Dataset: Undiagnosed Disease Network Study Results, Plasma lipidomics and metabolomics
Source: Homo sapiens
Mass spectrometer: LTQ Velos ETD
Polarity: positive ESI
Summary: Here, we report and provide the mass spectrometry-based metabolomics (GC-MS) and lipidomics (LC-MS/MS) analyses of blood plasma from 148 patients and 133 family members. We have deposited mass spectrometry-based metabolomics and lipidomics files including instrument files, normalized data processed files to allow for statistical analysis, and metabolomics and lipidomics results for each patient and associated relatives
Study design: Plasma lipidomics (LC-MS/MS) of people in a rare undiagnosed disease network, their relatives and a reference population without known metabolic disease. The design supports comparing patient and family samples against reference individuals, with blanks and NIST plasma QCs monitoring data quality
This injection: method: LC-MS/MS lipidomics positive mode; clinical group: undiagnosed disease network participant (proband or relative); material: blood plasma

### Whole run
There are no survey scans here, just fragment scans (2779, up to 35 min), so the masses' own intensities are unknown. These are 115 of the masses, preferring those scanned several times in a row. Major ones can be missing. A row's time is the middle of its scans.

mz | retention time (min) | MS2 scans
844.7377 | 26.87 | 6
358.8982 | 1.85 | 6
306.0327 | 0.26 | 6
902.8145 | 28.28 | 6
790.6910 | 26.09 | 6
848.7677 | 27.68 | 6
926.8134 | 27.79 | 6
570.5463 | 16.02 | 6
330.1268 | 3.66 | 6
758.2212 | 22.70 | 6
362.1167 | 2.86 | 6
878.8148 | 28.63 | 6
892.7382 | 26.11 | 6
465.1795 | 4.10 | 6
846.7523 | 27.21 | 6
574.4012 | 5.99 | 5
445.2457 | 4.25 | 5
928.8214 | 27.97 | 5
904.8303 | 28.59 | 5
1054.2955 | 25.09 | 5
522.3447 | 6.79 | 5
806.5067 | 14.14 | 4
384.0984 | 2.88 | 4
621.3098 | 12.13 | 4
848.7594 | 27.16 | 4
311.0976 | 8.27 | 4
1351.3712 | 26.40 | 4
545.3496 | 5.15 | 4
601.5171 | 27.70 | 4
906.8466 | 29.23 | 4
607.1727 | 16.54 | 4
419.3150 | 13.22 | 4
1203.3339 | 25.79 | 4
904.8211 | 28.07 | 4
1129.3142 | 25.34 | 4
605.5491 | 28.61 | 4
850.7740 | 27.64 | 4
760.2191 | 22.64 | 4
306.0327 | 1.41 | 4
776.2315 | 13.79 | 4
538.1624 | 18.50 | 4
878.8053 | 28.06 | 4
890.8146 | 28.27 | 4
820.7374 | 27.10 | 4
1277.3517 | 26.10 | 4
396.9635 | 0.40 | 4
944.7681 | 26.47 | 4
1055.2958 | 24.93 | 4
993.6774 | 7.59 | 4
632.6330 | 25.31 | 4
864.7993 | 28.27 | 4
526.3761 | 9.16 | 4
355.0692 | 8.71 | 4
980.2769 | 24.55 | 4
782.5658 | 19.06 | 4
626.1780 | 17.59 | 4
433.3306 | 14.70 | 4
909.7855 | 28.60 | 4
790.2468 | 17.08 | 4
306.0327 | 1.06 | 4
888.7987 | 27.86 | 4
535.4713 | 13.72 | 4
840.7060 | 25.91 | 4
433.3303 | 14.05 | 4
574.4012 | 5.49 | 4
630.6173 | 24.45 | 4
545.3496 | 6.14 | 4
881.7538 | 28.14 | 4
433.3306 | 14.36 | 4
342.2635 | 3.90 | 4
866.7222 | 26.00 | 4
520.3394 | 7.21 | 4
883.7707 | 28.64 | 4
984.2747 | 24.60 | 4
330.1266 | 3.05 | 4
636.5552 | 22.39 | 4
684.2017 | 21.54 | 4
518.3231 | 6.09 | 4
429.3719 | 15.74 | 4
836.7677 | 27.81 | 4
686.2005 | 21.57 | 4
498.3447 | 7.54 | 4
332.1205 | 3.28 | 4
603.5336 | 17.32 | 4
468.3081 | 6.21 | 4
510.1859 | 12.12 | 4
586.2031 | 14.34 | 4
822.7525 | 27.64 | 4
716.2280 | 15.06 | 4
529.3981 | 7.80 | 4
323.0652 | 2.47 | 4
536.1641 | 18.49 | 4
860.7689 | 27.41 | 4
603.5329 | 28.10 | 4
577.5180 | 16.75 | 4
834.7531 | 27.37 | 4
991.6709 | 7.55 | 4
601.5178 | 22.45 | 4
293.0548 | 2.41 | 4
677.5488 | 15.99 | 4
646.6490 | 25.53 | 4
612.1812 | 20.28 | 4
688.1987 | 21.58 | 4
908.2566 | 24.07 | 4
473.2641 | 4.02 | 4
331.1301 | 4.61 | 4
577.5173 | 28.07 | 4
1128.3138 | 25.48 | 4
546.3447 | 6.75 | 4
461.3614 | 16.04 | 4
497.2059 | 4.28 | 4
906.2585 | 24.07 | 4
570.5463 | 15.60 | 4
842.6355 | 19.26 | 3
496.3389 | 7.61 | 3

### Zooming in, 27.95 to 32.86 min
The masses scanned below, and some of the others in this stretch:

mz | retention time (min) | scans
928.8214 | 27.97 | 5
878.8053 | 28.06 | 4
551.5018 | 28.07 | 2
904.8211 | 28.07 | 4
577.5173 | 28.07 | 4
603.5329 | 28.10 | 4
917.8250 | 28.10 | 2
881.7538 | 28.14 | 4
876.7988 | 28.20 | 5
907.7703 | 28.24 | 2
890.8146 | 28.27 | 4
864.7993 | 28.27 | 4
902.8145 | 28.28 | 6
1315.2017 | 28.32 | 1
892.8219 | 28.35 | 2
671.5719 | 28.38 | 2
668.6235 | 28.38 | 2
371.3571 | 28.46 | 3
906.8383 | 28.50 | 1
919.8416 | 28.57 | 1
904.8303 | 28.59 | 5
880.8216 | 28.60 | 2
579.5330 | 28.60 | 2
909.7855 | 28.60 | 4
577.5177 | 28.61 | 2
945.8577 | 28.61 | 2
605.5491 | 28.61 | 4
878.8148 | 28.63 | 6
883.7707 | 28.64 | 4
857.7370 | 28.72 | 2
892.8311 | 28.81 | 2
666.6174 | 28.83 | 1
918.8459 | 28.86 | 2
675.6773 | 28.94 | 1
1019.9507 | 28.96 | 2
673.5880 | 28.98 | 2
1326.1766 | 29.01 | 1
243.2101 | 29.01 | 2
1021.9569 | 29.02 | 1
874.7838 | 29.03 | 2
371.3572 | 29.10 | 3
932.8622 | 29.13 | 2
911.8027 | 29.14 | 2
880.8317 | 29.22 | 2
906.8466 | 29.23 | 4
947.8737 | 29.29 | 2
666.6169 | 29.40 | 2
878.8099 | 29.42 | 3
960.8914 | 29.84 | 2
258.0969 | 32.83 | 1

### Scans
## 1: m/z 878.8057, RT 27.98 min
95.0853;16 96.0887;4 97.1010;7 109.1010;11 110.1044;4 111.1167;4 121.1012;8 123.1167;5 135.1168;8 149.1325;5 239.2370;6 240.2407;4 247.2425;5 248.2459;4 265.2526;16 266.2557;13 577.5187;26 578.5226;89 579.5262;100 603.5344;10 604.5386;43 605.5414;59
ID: Best ion formula, uncertain: C55H106NO6+. What was isolated is the M+2 isotope of that ion.

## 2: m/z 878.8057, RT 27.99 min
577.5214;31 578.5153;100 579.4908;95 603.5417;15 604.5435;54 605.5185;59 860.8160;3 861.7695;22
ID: Best ion formula, uncertain: C55H106NO6+. What was isolated is the M+2 isotope of that ion. Confidence 0.79.

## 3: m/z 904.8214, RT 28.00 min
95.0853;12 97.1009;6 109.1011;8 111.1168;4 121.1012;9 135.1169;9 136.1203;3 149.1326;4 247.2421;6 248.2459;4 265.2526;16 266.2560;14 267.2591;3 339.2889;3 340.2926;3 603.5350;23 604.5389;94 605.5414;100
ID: Ion formula C57H108NO6+; adduct and structure open. What was isolated is the M+2 isotope of that ion.

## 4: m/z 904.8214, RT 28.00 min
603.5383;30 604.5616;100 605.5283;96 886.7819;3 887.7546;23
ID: Best ion formula, uncertain: C57H108NO6+. What was isolated is the M+2 isotope of that ion.

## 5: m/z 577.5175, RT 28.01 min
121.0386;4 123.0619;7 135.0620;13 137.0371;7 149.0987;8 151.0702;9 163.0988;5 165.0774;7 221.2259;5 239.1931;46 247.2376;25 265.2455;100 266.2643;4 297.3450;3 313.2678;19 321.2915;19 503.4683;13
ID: Best ion formula, uncertain: C37H69O4+. A better scan would help confirm this. Much of the strong signal is not assigned to this ion.

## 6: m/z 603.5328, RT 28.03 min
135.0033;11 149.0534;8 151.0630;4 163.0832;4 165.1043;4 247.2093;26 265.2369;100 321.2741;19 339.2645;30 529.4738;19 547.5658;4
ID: Ion formula C39H71O4+; adduct and structure open. A better scan would help confirm this. Much of the strong signal is not assigned to this ion.

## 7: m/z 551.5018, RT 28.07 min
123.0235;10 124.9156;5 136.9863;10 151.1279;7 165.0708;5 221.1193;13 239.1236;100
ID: Ion formula C35H67O4+; adduct and structure open. A better scan would help confirm this. Much of the strong signal is not assigned to this ion.

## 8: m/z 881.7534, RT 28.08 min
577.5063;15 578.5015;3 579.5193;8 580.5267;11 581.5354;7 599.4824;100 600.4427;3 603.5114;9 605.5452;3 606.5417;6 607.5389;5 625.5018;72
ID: Best ion formula, uncertain: C55H102NaO6+. A better scan would help confirm this. Much of the strong signal is not assigned to this ion.

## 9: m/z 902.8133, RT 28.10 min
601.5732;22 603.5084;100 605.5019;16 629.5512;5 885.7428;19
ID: Ion formula C57H108NO6+; adduct and structure open. A better scan would help confirm this. Much of the strong signal is not assigned to this ion.

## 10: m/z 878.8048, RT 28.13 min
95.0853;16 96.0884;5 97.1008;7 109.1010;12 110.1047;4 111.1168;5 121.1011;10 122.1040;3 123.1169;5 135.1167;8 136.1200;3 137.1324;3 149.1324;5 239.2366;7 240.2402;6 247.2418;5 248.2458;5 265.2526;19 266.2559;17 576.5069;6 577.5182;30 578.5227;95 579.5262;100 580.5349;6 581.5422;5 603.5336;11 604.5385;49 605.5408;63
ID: Best ion formula, uncertain: C55H106NO6+. What was isolated is the M+2 isotope of that ion.

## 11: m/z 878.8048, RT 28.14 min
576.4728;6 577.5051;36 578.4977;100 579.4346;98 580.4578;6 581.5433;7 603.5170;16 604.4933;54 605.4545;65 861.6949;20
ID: Best ion formula, uncertain: C55H106NO6+. What was isolated is the M+2 isotope of that ion.

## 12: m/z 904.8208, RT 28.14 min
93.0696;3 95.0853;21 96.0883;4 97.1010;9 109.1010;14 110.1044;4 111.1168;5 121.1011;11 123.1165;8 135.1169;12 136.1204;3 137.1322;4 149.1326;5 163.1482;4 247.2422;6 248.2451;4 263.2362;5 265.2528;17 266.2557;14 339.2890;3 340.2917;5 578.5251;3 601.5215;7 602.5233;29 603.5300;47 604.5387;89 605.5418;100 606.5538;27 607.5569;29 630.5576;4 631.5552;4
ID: Ion formula C57H108NO6+; adduct and structure open. What was isolated is the M+2 isotope of that ion.

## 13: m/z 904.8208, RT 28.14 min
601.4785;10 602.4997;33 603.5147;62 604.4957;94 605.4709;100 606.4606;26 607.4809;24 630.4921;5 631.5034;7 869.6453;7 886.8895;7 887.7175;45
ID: Ion formula C57H108NO6+; adduct and structure open. What was isolated is the M+2 isotope of that ion.

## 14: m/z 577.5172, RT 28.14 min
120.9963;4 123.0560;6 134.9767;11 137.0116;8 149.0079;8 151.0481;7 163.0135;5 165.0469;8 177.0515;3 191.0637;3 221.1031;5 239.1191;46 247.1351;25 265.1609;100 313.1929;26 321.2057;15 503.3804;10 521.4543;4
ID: Ion formula C37H69O4+; adduct and structure open. A better scan would help confirm this.

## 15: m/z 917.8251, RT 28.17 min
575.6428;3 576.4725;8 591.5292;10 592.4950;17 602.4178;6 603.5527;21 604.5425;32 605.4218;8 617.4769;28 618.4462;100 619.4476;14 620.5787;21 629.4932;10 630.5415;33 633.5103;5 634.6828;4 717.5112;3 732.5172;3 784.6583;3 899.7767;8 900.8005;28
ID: Neutral losses: NH3 to 900.8005. Best ion formula, uncertain: C57H109N2O6+. This ion alone may not settle the call.

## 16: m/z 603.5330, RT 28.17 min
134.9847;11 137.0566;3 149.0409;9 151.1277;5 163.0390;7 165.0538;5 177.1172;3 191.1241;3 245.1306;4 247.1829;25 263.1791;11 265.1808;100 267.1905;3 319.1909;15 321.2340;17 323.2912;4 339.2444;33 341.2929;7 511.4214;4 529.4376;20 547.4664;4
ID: Ion formula C39H71O4+; adduct and structure open. A better scan would help confirm this.

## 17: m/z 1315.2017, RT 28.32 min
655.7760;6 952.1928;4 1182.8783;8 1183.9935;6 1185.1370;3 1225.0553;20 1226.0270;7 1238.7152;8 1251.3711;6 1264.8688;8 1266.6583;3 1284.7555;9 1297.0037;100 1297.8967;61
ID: Ion formula C90H156NO4+; adduct and structure open. This ion alone may not settle the call. Much of the strong signal is not assigned to this ion.

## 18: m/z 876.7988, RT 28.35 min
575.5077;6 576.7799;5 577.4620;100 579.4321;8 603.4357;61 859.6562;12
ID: Best ion formula, uncertain: C55H106NO6+. A better scan would help confirm this. Much of the strong signal is not assigned to this ion.

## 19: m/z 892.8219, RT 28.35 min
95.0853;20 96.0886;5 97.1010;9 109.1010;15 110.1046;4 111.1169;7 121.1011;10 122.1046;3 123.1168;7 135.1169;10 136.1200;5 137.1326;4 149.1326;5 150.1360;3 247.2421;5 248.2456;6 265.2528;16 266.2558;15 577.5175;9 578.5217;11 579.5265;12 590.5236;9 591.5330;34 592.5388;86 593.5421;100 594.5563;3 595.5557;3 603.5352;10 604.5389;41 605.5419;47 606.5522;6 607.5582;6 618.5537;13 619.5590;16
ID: Best ion formula, uncertain: C56H108NO6+. What was isolated is the M+2 isotope of that ion.

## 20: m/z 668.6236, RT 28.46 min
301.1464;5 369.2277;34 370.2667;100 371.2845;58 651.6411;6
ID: Best ion formula, uncertain: C45H80NO2+. What was isolated is the M+2 isotope of that ion.

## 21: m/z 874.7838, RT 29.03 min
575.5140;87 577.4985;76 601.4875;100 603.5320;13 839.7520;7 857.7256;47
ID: Assigned ions: 839.7520 C55H99O5+, 603.5320 C39H71O4+. Best ion formula, uncertain: C55H104NO6+. Much of the strong signal is not assigned to this ion.

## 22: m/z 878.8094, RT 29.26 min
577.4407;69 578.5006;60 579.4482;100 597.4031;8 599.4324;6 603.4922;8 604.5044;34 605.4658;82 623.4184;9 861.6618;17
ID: Best ion formula, uncertain: C55H106NO6+. What was isolated is the M+2 isotope of that ion.

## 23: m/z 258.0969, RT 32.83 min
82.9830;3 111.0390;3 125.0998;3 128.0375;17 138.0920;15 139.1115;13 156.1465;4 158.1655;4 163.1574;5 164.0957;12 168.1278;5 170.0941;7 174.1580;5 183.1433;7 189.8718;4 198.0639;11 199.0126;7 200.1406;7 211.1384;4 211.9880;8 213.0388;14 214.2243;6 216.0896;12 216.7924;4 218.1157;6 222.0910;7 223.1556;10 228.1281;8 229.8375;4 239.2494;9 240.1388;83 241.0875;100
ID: Neutral losses: C2H7N to 213.0388. Small ions: 138.0920 C8H12NO+. No confident formula. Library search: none.

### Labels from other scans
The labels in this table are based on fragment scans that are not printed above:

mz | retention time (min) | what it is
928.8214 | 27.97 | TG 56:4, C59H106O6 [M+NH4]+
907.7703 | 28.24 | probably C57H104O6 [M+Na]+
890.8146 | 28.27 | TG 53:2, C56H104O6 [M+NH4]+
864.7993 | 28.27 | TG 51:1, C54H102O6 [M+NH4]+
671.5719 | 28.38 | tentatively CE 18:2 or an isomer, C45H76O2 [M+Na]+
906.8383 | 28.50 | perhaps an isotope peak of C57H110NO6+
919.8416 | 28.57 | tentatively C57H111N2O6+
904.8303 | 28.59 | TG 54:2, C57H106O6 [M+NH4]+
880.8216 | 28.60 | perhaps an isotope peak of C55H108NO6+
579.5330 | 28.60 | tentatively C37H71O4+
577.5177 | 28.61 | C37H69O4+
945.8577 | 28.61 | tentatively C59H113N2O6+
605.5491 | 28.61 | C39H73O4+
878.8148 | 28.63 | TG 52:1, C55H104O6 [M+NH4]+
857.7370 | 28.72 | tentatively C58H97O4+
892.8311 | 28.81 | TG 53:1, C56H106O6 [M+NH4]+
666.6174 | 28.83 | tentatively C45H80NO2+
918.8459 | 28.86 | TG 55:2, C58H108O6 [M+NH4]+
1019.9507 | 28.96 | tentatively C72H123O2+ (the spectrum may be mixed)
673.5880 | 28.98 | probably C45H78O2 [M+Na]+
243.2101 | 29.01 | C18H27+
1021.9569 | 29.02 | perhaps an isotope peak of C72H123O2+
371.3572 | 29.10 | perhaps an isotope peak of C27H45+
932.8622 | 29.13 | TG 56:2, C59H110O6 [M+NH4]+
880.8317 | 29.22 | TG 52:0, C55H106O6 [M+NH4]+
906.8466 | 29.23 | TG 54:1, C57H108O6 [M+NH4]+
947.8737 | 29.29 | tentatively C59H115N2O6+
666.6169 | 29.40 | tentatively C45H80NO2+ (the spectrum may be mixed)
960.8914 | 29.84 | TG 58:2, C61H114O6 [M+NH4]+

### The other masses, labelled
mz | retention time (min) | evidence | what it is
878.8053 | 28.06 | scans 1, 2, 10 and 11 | perhaps an isotope peak of C55H106NO6+
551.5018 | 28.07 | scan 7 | probably C35H67O4+ (the spectrum may be mixed)
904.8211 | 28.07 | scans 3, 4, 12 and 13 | perhaps an isotope peak of C57H108NO6+
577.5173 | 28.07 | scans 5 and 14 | tentatively C37H69O4+ (the spectrum may be mixed)
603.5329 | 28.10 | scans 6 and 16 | probably C39H71O4+ (the spectrum may be mixed)
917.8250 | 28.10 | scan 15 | tentatively C57H109N2O6+
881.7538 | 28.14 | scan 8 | tentatively C55H102NaO6+ (the spectrum may be mixed)
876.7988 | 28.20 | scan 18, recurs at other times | tentatively C55H106NO6+ (the spectrum may be mixed) (perhaps background, or a peak's tail)
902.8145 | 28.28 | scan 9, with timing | probably [M+NH4]+ of the molecule that gives 907.7703 (C57H104O6)
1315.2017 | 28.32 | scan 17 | probably C90H156NO4+ (the spectrum may be mixed)
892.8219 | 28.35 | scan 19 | perhaps an isotope peak of C56H108NO6+
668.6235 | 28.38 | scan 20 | perhaps an isotope peak of C45H80NO2+
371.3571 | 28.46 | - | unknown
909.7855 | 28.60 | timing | probably [M+Na]+ of the molecule that gives 904.8303 (TG 54:2)
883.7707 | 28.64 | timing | probably [M+Na]+ of the molecule that gives 878.8148 (TG 52:1)
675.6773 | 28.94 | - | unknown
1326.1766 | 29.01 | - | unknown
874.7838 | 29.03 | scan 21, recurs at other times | tentatively C55H104NO6+ (the spectrum may be mixed) (perhaps background, or a peak's tail)
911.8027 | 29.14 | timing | probably [M+Na]+ of the molecule that gives 906.8466 (TG 54:1)
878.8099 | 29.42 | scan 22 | perhaps an isotope peak of C55H106NO6+
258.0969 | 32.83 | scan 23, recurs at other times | unknown (perhaps background, or a peak's tail)

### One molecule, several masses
- At 28.24 min, 2 masses probably come from one molecule, C57H104O6: 907.7703 [M+Na]+ and 902.8145 [M+NH4]+.
- At 28.59 min, 2 masses probably come from one molecule, TG 54:2 (C57H106O6): 904.8303 [M+NH4]+ and 909.7855 [M+Na]+.
- At 28.63 min, 2 masses probably come from one molecule, TG 52:1 (C55H104O6): 878.8148 [M+NH4]+ and 883.7707 [M+Na]+.
- At 29.23 min, 2 masses probably come from one molecule, TG 54:1 (C57H108O6): 906.8466 [M+NH4]+ and 911.8027 [M+Na]+.